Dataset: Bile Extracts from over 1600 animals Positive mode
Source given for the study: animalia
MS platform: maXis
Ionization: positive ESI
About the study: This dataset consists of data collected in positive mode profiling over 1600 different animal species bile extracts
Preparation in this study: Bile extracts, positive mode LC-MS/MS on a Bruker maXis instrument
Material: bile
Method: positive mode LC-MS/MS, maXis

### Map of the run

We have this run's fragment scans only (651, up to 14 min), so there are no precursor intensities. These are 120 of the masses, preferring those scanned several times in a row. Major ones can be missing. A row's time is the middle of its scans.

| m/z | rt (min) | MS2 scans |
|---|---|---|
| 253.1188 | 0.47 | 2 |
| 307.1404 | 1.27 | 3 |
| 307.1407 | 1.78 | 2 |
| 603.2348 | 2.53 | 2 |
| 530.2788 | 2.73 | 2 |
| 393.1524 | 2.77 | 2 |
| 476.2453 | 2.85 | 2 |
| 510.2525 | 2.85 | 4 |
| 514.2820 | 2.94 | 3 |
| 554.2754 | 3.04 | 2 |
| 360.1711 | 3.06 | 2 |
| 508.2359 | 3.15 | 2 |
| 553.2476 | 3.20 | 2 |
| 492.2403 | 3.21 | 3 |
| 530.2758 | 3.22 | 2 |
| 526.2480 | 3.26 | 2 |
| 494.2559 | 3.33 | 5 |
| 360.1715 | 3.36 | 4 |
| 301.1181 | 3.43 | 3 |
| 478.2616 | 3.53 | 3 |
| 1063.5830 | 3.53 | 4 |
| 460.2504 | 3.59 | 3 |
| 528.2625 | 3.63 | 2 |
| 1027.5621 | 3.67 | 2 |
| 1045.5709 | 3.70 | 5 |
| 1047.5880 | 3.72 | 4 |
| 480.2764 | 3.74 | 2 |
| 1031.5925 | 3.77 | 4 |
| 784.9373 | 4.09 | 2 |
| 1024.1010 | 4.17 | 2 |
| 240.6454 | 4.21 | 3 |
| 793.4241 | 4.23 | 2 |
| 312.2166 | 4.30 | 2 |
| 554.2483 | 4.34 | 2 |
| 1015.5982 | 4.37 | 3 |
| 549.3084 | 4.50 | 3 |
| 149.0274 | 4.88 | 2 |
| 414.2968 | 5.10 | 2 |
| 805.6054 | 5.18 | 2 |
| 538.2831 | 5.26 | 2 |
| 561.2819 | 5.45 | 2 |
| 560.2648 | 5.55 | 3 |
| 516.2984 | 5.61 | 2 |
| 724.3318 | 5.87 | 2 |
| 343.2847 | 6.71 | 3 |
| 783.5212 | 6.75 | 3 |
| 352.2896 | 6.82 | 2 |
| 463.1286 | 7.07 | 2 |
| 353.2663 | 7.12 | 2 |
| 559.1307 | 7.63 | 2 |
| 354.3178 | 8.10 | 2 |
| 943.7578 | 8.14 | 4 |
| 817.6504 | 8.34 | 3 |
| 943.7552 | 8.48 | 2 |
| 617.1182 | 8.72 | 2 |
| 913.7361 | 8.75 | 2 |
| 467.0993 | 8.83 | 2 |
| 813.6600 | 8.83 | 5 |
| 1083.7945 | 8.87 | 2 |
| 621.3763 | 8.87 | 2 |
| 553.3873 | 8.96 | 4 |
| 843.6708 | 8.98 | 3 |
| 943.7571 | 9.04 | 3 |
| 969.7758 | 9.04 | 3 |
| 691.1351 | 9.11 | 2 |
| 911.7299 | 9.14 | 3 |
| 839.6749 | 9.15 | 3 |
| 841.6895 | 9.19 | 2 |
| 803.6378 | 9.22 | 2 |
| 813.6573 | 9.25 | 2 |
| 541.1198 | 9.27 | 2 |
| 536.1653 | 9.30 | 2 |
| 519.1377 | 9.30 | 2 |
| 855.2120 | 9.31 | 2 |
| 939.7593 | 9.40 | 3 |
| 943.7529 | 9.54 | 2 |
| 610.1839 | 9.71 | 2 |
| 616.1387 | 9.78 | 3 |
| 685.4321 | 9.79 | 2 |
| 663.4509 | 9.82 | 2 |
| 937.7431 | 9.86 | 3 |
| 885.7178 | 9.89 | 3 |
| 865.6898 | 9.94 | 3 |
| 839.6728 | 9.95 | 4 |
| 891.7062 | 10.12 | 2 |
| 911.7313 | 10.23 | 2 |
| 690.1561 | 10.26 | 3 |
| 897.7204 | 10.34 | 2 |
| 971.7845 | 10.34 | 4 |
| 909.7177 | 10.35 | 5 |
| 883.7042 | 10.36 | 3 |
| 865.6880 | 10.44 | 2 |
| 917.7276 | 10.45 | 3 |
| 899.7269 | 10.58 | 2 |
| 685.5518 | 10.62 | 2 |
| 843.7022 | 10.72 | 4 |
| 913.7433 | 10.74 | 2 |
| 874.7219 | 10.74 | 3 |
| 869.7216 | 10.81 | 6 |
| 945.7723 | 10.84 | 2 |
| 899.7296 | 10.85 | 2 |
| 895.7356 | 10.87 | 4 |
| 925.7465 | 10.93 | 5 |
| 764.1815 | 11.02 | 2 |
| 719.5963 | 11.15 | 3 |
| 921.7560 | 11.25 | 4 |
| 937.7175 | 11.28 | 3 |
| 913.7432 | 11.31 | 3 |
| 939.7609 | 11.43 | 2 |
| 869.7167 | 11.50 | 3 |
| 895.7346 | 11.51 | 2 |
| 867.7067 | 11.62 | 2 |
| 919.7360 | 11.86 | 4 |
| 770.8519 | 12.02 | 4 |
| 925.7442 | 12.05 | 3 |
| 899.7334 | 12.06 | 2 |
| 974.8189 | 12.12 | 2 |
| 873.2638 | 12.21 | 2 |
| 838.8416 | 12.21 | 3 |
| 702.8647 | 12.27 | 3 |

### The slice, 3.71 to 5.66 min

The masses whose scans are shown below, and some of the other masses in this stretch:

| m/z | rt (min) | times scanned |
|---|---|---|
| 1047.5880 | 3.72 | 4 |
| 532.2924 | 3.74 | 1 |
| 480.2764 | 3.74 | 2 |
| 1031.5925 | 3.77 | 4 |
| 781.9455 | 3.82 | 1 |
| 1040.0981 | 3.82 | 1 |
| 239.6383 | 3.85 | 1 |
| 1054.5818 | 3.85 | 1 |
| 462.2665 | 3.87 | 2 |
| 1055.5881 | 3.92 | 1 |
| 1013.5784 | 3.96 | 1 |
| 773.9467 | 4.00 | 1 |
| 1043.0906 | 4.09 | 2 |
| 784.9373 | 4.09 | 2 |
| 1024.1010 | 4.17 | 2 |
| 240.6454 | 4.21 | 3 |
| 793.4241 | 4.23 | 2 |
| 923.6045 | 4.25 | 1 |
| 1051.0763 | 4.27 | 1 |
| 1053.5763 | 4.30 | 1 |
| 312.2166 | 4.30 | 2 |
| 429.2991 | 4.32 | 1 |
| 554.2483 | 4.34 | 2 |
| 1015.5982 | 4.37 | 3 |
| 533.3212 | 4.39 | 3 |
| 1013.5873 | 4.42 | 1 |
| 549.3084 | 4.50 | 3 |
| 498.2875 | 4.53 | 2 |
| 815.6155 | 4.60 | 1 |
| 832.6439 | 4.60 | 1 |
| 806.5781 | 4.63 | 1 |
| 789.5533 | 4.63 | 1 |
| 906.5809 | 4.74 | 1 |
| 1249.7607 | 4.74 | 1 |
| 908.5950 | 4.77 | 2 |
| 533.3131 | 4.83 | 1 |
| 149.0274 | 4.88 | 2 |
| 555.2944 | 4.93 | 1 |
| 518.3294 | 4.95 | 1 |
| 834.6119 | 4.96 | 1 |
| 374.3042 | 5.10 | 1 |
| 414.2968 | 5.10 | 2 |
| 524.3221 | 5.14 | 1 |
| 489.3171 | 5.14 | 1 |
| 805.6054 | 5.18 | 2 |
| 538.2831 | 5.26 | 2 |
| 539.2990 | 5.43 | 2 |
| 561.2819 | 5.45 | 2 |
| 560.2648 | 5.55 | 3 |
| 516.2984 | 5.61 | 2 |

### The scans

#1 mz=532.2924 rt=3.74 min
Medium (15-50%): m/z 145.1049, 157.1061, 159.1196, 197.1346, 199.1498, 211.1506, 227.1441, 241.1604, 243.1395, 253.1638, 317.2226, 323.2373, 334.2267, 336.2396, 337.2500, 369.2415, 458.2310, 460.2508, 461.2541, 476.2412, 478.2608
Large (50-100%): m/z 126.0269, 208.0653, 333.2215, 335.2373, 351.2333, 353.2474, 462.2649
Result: Likely formula C26H45NO8S ([M+H]+, ion C26H46NO8S+). (p = 0.90). Class: Steroids and steroid derivatives.
Ranked candidates for C26H45NO8S [M+H]+:
- CC(CCC(=O)NCCS(=O)(=O)O)C1CCC2C3C(O)CC4C(O)C(O)CCC4(C)C3CC(O)C12C 15%
- CC(CCC(=O)NCCS(=O)(=O)O)C1CCC2(O)C3C(O)CC4CC(O)CC(O)C4(C)C3CCC12C 10%
- CC(CCC(=O)NCCS(=O)(=O)O)C1CCC2C3C(O)C(O)C4CC(O)CCC4(C)C3CC(O)C12C (in silico) 7%
- something else 68%
Assigned peaks:
- 145.1049 C8H17S+
- 159.1196 C9H19S+
- 197.1346 C12H21S+
- 199.1498 C12H23S+
- 208.0653 C7H14NO4S+
- 211.1506 C13H23S+
- 337.2500 C24H33O+
- 369.2415 C24H33O3+
- 460.2508 C26H38NO4S+
- 478.2608 C26H40NO5S+ (loss of 3 H2O)

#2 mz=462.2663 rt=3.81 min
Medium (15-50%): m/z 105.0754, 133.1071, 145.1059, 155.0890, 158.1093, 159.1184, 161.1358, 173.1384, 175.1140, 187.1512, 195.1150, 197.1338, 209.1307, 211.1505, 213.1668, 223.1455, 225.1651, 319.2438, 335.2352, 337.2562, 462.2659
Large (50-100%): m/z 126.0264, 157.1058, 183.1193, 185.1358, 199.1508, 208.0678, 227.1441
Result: Tentative composition C26H40NO4S+. May be an in-source fragment. (p = 0.54).
Assigned peaks:
- 155.0890 C9H15S+
- 161.1358 C9H21S+
- 175.1140 C9H19OS+
- 183.1193 C11H19S+
- 185.1358 C11H21S+
- 187.1512 C11H23S+
- 195.1150 C15H15+
- 199.1508 C12H23S+
- 209.1307 C16H17+
- 211.1505 C13H23S+
- 213.1668 C13H25S+
- 335.2352 C24H31O+
- 337.2562 C21H37OS+ (loss of C5H3NO3)
- 462.2659 C26H40NO4S+ precursor

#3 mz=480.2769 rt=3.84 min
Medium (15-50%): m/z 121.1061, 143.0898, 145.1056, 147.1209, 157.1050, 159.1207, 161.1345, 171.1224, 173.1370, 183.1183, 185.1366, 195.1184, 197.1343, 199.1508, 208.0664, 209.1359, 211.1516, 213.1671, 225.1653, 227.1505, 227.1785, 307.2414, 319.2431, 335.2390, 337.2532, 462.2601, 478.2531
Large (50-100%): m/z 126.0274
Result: Composition C26H42NO5S+; not identified further. (p = 0.94). Class: Steroids and steroid derivatives.
Assigned peaks:
- 143.0898 C8H15S+
- 145.1056 C8H17S+
- 147.1209 C8H19S+
- 157.1050 C9H17S+
- 159.1207 C9H19S+
- 161.1345 C9H21S+
- 173.1370 C10H21S+
- 183.1183 C11H19S+
- 185.1366 C11H21S+
- 195.1184 C12H19S+
- 197.1343 C12H21S+
- 199.1508 C12H23S+
- 209.1359 C13H21S+
- 211.1516 C13H23S+
- 213.1671 C13H25S+
- 227.1785 C17H23+
- 307.2414 C23H31+

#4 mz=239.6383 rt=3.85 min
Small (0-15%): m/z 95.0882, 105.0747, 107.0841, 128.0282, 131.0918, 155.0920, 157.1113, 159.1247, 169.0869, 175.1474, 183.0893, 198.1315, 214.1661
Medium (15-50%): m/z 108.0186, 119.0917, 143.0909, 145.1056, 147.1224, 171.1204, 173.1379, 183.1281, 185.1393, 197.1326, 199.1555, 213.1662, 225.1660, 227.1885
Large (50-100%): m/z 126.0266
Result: No confident formula. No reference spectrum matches.

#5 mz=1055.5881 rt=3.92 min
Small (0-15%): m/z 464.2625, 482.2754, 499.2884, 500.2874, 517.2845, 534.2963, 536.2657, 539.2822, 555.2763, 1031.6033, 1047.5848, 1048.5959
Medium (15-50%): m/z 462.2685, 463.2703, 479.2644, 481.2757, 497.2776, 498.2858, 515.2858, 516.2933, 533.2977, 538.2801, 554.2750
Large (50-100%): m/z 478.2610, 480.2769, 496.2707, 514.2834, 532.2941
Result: Tentative composition C54H91N2O14S2+. A better scan would help confirm this. (p = 0.69).
Ranked candidates for C27H45NO7S [2M+H]+:
- CC(CCC(=O)NC(CO)CS(=O)(=O)O)C1CCC2C3C(=O)CC4CC(O)CCC4(C)C3CCC12C (in silico) 11%
- something else 89%

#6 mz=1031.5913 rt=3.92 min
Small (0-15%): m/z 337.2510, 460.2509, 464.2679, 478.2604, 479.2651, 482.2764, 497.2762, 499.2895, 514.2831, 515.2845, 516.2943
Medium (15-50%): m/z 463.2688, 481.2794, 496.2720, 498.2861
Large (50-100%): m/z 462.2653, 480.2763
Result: Composition C52H91N2O14S2+; not identified further. (p = 1.00) Class: Steroids and steroid derivatives.

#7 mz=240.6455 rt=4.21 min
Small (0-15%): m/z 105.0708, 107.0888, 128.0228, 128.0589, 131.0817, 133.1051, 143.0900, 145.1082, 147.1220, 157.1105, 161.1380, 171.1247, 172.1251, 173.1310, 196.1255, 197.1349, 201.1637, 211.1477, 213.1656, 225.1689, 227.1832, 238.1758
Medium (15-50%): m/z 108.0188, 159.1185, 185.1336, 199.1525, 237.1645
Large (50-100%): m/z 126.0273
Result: No confident formula. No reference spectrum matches.

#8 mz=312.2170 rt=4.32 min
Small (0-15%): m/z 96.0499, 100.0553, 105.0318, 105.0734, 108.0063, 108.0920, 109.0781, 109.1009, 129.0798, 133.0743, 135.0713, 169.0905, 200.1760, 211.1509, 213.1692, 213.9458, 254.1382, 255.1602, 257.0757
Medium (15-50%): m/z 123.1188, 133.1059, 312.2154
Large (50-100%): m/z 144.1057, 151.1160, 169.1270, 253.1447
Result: Composition C17H30NO4+; not identified further. A better scan would help confirm this. Some main peaks are unassigned, so the spectrum may be mixed.

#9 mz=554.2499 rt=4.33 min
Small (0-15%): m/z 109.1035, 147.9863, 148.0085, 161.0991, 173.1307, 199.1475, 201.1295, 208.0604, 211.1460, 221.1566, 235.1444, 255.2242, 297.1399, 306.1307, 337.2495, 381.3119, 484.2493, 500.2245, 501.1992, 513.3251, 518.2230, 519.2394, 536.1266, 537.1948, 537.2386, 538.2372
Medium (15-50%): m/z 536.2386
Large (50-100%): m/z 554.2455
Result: Tentative composition C29H36N3O8+. A better scan would help confirm this. (p = 0.75).
Assigned peaks:
- 147.9863 C3H2NO6+
- 173.1307 C13H17+
- 199.1475 C15H19+
- 208.0604 C10H10NO4+
- 211.1460 C16H19+
- 235.1444 C13H19N2O2+
- 297.1399 C21H17N2+
- 500.2245 C27H34NO8+ (loss of C2H2N2)
- 501.1992 C29H29N2O6+ (loss of 2 H2O + NH3)
- 518.2230 C29H32N3O6+ (loss of 2 H2O)
- 536.2386 C29H34N3O7+ (loss of H2O)
- 554.2455 C29H36N3O8+ precursor

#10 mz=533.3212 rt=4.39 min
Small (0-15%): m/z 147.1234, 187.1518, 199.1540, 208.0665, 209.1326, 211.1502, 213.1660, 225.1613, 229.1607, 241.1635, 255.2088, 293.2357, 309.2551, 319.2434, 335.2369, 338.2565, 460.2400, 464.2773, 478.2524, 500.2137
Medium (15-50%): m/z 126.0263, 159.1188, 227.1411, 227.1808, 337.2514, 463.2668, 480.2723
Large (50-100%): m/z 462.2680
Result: Level 3: C26H45NO7S | [M+NH4]+ | Taurocholic acid or isomer | C12(C)CCC(O)CC1CC(O)C1C2CC(O)C2(C)C(C(C)CCC(=O)NCCS(=O)(=O)O)CCC12.
Assigned peaks:
- 159.1188 C9H19S+
- 211.1502 C13H23S+
- 213.1660 C13H25S+
- 225.1613 C12H21N2O2+
- 227.1411 C16H19O+
- 229.1607 C13H25OS+
- 241.1635 C14H25OS+
- 462.2680 C26H40NO4S+

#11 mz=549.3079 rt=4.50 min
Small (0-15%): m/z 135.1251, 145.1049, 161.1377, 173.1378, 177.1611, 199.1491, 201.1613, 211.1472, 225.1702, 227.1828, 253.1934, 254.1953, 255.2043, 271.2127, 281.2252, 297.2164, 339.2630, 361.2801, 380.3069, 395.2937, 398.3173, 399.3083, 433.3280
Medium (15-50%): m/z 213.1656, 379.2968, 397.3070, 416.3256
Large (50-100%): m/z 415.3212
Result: Likely formula C27H48O9S ([M+H]+, ion C27H49O9S+). (p = 0.94). Class: Steroids and steroid derivatives.
Assigned peaks:
- 145.1049 C8H17S+
- 199.1491 C15H19+
- 211.1472 C16H19+
- 213.1656 C13H25S+
- 227.1828 C14H27S+
- 253.1934 C19H25+
- 281.2252 C21H29+
- 395.2937 C24H43O2S+ (loss of C3H6O7)
- 399.3083 C23H43O5+ (loss of C4H6O4S)
- 415.3212 C24H47O3S+ (loss of C3H2O6)

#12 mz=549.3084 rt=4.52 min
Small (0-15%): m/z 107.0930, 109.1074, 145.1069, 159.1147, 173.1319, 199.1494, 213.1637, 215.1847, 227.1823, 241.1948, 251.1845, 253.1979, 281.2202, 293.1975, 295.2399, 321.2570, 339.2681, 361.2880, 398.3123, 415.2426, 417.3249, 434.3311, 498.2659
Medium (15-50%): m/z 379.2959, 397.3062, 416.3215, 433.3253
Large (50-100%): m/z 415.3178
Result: Composition C27H49O9S+; not identified further. A better scan would help confirm this. Some main peaks are unassigned, so the spectrum may be mixed.

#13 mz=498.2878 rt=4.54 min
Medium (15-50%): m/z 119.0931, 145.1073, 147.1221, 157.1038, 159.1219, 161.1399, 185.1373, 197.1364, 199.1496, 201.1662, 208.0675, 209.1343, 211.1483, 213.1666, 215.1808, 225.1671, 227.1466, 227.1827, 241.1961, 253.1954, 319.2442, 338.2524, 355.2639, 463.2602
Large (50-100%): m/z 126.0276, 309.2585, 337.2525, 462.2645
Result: Composition C26H44NO6S+; not identified further. (p = 0.94). Class: Steroids and steroid derivatives.
Assigned peaks:
- 157.1038 C9H17S+
- 197.1364 C12H21S+
- 201.1662 C12H25S+
- 209.1343 C13H21S+
- 211.1483 C16H19+
- 213.1666 C13H25S+
- 225.1671 C14H25S+
- 227.1466 C13H23OS+
- 227.1827 C14H27S+
- 253.1954 C19H25+
- 462.2645 C26H40NO4S+ (loss of 2 H2O)

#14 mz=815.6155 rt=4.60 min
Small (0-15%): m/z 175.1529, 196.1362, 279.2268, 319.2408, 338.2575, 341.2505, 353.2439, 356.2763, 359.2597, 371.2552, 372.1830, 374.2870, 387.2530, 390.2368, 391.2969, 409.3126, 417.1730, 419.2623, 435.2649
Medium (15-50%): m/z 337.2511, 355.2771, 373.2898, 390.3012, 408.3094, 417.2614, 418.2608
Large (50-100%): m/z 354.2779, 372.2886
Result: Composition C48H83N2O8+; not identified further. (p = 0.92).
Assigned peaks:
- 319.2408 C24H31+
- 354.2779 C24H36NO+
- 372.2886 C24H38NO2+
- 387.2530 C24H35O4+
- 390.3012 C24H40NO3+
- 408.3094 C24H42NO4+

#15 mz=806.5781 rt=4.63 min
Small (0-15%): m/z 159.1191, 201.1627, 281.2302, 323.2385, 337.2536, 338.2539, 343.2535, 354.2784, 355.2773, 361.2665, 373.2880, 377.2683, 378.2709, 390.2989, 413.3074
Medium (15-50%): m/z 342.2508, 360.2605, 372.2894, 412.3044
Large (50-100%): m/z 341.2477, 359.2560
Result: [2M+NH4]+ of C23H38O5; a weak lead is Norcholic acid, CC(CC(=O)O)C1CCC2C3C(O)CC4CC(O)CCC4(C)C3CC(O)C12C or something close to it. This ion alone may not settle the call. (p = 0.69).
Assigned peaks:
- 323.2385 C23H31O+
- 337.2536 C24H33O+
- 341.2477 C23H33O2+
- 354.2784 C24H36NO+
- 359.2560 C23H35O3+
- 372.2894 C24H38NO2+
- 373.2880 C28H37+
- 377.2683 C23H37O4+
- 390.2989 C24H40NO3+
- 412.3044 C23H42NO5+

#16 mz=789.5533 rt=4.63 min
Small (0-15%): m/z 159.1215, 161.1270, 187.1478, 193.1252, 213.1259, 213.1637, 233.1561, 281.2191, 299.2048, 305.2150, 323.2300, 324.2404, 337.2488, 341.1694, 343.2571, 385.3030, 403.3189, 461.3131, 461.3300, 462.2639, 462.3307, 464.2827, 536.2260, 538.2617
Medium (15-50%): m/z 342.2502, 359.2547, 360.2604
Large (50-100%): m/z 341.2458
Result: Comes out with scan 15, and the two masses fit one molecule, C23H38O5, as [2M+NH4]+ there and [2M+H]+ here. That would make the ion C46H77O10+.
Assigned peaks:
- 341.2458 C23H33O2+
- 359.2547 C23H35O3+

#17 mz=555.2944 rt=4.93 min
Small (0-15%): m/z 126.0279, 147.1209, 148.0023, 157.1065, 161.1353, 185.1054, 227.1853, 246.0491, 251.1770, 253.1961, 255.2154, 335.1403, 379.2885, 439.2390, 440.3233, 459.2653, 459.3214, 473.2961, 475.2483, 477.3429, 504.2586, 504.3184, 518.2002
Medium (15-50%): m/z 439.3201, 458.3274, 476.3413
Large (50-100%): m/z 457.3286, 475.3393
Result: Likely formula C27H48O8S ([M+Na]+, ion C27H48NaO8S+). (p = 0.92). Class: Steroids and steroid derivatives.
Assigned peaks:
- 161.1353 C9H21S+
- 379.2885 C20H43O4S+ (loss of C7H5NaO4)
- 457.3286 C27H46NaO4+ (loss of H2O4S)
- 473.2961 C25H45O6S+ (loss of C2H3NaO2)
- 475.3393 C27H48NaO5+ (loss of SO3)

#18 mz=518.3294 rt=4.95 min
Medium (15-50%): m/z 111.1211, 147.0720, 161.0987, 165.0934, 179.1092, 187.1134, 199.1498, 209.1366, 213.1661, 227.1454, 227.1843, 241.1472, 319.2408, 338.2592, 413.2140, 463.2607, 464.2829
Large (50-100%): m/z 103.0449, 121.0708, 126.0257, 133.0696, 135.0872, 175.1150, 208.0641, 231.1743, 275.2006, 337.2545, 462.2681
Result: [M+NH4]+ of C26H45NO6S; a weak lead is Taurodeoxycholic acid, CC(CCC(=O)NCCS(=O)(=O)O)C1CCC2C3CCC4CC(O)CCC4(C)C3CC(O)C12C or something close to it. The selected precursor is its M+1 isotope peak. (p = 0.51)

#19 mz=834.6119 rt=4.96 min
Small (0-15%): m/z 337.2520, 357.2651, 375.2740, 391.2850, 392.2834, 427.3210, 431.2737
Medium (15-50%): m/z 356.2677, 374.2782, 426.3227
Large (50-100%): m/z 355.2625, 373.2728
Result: Composition C48H84NO10+; not identified further. (p = 0.97). Class: Steroids and steroid derivatives.
Assigned peaks:
- 337.2520 C24H33O+
- 355.2625 C24H35O2+
- 373.2728 C24H37O3+
- 391.2850 C24H39O4+
- 426.3227 C24H44NO5+
- 427.3210 C28H43O3+
- 431.2737 C33H35+

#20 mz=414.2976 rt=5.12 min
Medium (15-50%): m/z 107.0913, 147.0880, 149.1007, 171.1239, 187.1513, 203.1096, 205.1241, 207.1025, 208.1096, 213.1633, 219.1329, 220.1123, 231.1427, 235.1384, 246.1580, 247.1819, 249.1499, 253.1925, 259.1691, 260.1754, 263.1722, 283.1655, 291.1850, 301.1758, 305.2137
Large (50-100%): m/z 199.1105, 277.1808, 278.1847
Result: No confident formula. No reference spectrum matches.

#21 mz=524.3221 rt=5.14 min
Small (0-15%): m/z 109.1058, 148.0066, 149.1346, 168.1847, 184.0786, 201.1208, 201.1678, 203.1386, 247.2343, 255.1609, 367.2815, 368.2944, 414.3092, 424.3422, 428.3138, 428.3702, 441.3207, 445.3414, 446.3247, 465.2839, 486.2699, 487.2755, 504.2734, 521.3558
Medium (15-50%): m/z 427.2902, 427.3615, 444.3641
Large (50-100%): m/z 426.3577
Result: Neutral losses: SO3 to 444.3641. Tentative formulas, best first: C25H50NO8S+ 0.23. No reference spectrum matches.

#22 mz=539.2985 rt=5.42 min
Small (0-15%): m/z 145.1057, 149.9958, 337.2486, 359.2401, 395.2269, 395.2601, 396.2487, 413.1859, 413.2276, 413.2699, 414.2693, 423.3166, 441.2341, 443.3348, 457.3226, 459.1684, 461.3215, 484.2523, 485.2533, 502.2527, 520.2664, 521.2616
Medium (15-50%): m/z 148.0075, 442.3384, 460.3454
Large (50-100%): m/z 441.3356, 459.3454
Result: Likely formula C27H48O7S ([M+Na]+, ion C27H48NaO7S+). (p = 0.91). Class: Steroids and steroid derivatives.
Assigned peaks:
- 441.3356 C27H46NaO3+ (loss of H2O4S)
- 459.3454 C27H48NaO4+ (loss of SO3)

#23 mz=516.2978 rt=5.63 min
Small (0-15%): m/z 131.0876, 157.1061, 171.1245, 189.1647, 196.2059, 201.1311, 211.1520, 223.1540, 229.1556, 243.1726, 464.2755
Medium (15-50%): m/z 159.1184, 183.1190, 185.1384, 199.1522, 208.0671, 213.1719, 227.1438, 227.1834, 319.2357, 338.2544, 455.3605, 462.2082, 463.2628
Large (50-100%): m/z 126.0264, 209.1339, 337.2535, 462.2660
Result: Level 3: C26H45NO7S | [M+H]+ | Taurocholic acid or isomer | CC(CCC(=O)NCCS(=O)(=O)O)C1CCC2C3C(O)CC4CC(O)CCC4(C)C3CC(O)C12C. Class: Lipids and lipid-like molecules > Steroids and steroid derivatives.
Assigned peaks:
- 183.1190 C11H19S+
- 199.1522 C12H23S+
- 211.1520 C13H23S+
- 223.1540 C10H23O5+
- 227.1438 C16H19O+
- 227.1834 C14H27S+
- 243.1726 C17H23O+
- 462.2660 C26H40NO4S+ (loss of 3 H2O)

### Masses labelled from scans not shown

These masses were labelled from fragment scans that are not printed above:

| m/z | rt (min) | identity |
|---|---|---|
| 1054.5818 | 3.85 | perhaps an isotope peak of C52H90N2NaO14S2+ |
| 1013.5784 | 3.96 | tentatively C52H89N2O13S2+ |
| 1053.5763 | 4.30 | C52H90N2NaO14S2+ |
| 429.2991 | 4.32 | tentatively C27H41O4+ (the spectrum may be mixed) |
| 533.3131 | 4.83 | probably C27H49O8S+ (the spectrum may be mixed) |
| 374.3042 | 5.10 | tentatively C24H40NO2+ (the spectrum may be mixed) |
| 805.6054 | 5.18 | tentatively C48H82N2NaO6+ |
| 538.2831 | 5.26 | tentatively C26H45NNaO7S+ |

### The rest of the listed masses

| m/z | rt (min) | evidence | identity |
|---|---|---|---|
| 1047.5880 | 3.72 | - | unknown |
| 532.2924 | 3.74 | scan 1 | probably C26H45NO8S [M+H]+ |
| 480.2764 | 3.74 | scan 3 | C26H42NO5S+ |
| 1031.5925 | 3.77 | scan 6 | C52H91N2O14S2+ |
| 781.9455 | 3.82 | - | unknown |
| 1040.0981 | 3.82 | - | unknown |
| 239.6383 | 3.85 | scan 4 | unknown |
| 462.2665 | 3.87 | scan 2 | tentatively C26H40NO4S+ |
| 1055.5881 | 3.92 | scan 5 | tentatively C54H91N2O14S2+ |
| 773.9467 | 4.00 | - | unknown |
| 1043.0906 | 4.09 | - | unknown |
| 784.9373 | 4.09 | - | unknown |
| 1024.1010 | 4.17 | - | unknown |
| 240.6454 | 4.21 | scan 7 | unknown |
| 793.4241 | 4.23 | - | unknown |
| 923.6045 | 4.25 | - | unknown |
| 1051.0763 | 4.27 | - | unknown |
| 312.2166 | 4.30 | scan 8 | probably C17H30NO4+ (the spectrum may be mixed) |
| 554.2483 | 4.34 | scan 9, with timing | tentatively C29H36N3O8+, though it may just be [M+K]+ of the molecule that gives 533.3212 (tentatively Taurocholic acid or an isomer) |
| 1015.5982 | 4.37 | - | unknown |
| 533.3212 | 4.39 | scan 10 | tentatively Taurocholic acid or an isomer, C26H45NO7S [M+NH4]+ |
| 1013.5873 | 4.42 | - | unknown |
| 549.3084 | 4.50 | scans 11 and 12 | probably C27H48O9S [M+H]+ |
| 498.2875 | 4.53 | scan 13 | C26H44NO6S+ |
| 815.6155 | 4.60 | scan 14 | C48H83N2O8+ |
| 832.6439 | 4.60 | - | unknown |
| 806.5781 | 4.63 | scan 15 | tentatively Norcholic acid or an isomer, C23H38O5 [2M+NH4]+ |
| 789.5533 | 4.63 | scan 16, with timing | probably [2M+H]+ of the molecule that gives 806.5781 (tentatively Norcholic acid or an isomer) |
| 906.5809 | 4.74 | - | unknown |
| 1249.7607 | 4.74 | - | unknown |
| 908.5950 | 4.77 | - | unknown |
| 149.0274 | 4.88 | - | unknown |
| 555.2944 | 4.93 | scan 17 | probably C27H48O8S [M+Na]+ |
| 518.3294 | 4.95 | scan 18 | perhaps an isotope peak of C26H49N2O6S+ |
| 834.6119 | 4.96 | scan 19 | C48H84NO10+ |
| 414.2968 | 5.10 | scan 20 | unknown |
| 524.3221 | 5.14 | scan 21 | unknown |
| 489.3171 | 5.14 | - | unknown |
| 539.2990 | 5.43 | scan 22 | probably C27H48O7S [M+Na]+ |
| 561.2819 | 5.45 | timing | probably [M+2Na-H]+ of the molecule that gives 539.2990 (C27H48O7S) |
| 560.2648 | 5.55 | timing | probably [M+2Na-H]+ of the molecule that gives 516.2984 (tentatively Taurocholic acid or an isomer) |
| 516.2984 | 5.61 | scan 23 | tentatively Taurocholic acid or an isomer, C26H45NO7S [M+H]+ |

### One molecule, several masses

- At 4.63 min, 2 masses probably come from one molecule, tentatively Norcholic acid or an isomer (C23H38O5): 806.5781 [2M+NH4]+ and 789.5533 [2M+H]+.
- At 5.43 min, 2 masses probably come from one molecule, C27H48O7S: 539.2990 [M+Na]+ and 561.2819 [M+2Na-H]+.
- At 5.61 min, 2 masses probably come from one molecule, tentatively Taurocholic acid or an isomer (C26H45NO7S): 516.2984 [M+H]+ and 560.2648 [M+2Na-H]+.